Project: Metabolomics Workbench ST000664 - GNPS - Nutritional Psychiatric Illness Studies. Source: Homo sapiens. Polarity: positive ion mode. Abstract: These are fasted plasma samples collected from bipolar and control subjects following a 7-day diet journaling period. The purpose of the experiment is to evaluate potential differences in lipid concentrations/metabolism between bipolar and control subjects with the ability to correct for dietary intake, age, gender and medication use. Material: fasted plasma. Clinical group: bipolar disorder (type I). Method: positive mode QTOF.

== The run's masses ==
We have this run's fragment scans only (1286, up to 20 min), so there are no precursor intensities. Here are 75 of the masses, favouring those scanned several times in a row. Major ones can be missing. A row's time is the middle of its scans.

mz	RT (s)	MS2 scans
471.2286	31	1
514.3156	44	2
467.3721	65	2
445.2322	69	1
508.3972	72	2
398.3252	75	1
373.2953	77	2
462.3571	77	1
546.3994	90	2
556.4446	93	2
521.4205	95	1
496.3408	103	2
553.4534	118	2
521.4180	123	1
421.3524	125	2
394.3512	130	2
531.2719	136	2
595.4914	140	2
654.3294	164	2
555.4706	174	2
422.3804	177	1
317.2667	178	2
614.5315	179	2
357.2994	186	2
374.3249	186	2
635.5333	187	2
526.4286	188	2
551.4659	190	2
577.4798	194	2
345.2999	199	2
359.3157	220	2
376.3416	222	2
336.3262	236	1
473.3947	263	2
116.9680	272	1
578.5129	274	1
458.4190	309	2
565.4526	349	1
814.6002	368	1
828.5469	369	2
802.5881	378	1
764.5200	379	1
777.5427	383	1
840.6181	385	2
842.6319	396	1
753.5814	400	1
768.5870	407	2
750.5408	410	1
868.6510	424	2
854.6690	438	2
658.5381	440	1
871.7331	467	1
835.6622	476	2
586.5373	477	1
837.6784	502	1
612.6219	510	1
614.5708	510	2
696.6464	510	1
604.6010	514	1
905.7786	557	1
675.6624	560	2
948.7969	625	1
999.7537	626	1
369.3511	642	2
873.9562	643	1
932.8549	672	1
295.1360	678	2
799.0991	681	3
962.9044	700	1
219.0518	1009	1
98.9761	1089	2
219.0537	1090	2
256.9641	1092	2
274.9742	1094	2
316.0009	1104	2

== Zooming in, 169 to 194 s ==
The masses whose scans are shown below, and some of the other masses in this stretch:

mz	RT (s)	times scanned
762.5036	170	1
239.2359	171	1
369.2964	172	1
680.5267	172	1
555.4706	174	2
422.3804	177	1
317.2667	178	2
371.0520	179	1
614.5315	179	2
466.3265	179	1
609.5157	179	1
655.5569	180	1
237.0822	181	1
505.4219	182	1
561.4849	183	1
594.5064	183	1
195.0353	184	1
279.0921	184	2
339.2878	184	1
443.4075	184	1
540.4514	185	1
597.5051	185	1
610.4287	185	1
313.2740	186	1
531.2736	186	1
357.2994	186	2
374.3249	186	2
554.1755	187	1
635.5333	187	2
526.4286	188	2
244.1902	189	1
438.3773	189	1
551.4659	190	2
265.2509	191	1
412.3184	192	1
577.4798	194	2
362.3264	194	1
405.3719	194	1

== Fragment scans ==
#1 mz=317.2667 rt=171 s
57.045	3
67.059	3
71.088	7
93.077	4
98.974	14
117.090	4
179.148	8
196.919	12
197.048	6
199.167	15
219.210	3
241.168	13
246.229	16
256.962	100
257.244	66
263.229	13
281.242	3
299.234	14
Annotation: Best ion formula, uncertain: C18H37O4+. This scan alone may not settle the call. Much of the strong signal is not assigned to this ion.

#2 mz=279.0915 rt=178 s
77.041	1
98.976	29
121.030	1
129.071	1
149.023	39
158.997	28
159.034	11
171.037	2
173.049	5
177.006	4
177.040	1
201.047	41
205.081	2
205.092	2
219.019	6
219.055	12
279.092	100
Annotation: [M+H]+ of C18H15OP: Triphenylphosphine oxide, O=P(c1ccccc1)(c1ccccc1)c1ccccc1, or an isomer much like it.

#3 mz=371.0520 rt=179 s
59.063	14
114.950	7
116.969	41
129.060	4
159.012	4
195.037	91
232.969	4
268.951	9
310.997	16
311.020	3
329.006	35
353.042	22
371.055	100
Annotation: Reads as metal adduct ion. This scan alone may not settle the call. Confidence 0.76.

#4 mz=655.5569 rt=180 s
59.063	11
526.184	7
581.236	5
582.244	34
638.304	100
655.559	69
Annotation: Best ion formula, uncertain: C38H75N2O6+. This ion alone may not settle the call. Much of the strong signal is not assigned to this ion.

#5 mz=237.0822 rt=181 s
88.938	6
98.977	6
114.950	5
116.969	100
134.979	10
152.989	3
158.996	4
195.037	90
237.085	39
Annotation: Reads as inorganic or metal-containing ion. Confidence 0.93.

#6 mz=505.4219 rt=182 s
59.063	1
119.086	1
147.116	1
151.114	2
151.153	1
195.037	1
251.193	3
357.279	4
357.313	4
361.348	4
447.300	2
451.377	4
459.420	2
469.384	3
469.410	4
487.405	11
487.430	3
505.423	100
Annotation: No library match. No formula scored well. Precursor loses CH2O2 to 459.420. Small ions: 119.086 C9H11+.

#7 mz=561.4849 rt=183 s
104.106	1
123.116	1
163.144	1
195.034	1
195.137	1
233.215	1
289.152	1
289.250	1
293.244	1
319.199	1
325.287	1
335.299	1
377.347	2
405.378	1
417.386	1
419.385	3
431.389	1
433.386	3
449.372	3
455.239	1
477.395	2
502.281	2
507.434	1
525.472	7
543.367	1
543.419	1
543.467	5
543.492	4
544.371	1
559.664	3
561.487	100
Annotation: Best ion formula, uncertain: C36H65O4+. This ion alone may not settle the call.

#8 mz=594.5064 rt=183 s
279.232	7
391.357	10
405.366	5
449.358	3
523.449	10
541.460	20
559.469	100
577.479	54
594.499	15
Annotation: Ion C36H68NO5+, likely [M+NH4]+ of C36H64O5; structure open.

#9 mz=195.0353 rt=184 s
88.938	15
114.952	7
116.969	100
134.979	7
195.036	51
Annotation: Reads as inorganic or metal-containing ion. Confidence 0.80.

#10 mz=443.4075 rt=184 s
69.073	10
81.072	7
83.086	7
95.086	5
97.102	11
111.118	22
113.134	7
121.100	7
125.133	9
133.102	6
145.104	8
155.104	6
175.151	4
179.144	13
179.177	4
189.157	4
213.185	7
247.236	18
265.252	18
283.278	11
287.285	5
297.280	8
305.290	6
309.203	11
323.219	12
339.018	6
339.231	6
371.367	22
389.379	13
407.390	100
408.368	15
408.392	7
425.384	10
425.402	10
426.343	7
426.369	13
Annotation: Composition C27H55O4+; not identified further. Confidence 0.94.
Chance of each structure for C27H54O4 [M+H]+:
10,13-dihydroxyheptacosanoic acid, CCCCCCCCCCCCCCC(O)CCC(O)CCCCCCCCC(=O)O (0.04)
13,16-dihydroxyheptacosanoic acid, CCCCCCCCCCCC(O)CCC(O)CCCCCCCCCCCC(=O)O (0.03)
other (0.93)

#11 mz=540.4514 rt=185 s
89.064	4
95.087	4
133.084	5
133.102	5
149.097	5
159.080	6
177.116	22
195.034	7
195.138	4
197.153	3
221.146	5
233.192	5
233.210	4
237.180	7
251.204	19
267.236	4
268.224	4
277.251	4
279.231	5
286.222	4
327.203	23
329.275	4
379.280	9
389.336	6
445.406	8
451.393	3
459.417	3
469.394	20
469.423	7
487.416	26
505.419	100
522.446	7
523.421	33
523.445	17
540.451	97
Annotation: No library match. No formula scored well. Precursor loses H2O + NH3 to 505.419. Small ions: 149.097 C10H13O+.

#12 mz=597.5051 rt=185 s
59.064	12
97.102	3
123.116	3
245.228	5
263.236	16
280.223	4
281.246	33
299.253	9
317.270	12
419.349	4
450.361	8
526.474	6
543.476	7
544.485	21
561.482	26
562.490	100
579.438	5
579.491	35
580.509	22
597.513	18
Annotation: Best ion formula, uncertain: C36H69O6+.

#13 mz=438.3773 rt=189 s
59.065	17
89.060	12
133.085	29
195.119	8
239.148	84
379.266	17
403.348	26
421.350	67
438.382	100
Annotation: Composition C23H52NO6+; not identified further. This scan alone may not settle the call.

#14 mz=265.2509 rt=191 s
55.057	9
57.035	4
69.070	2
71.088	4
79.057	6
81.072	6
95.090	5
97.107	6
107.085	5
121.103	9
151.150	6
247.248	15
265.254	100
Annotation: Composition C18H33O+; not identified further. Possibly formed in the source.

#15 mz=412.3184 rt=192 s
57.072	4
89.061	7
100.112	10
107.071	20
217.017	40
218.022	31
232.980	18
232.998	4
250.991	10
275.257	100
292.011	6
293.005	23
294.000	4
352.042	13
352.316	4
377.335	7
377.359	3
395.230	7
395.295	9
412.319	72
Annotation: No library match. No formula scored well. Small ions: 107.071 C4H11O3+, 100.112 C6H14N+.

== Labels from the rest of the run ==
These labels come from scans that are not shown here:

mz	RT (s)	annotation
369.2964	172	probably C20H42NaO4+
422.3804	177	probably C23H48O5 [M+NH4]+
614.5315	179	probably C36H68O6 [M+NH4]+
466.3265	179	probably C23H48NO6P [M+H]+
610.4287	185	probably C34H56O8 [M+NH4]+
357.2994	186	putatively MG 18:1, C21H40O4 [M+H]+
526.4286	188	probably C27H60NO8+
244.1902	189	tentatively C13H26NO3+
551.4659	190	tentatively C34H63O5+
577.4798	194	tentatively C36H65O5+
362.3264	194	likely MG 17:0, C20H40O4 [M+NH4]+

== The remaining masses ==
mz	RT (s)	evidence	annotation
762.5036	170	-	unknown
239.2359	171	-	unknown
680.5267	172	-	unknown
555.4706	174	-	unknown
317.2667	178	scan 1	tentatively C18H37O4+ (the spectrum may be mixed)
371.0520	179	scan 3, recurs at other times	probably a metal adduct ion (perhaps background, or a peak's tail)
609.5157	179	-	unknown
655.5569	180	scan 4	tentatively C38H75N2O6+ (the spectrum may be mixed)
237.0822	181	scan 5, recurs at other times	probably an inorganic or metal-containing ion (perhaps background, or a peak's tail)
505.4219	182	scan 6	unknown
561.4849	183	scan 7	tentatively C36H65O4+
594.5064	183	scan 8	probably C36H64O5 [M+NH4]+
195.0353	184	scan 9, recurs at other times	probably an inorganic or metal-containing ion (perhaps background, or a peak's tail)
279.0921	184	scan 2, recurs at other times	likely Triphenylphosphine oxide or an isomer, C18H15OP [M+H]+, usually a lab contaminant (perhaps background, or a peak's tail)
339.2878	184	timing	probably [M+H-H2O]+ of the molecule that gives 357.2994 (putatively MG 18:1)
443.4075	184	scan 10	C27H55O4+
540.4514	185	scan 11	unknown
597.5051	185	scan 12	tentatively C36H69O6+
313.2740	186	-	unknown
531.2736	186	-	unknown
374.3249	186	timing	probably [M+NH4]+ of the molecule that gives 357.2994 (putatively MG 18:1)
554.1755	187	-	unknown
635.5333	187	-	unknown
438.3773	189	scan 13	probably C23H52NO6+
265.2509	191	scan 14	probably C18H33O+
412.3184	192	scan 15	unknown
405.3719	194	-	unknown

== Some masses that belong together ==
- At 186 s, 3 masses probably come from one molecule, putatively MG 18:1 (C21H40O4): 357.2994 [M+H]+, 374.3249 [M+NH4]+ and 339.2878 [M+H-H2O]+.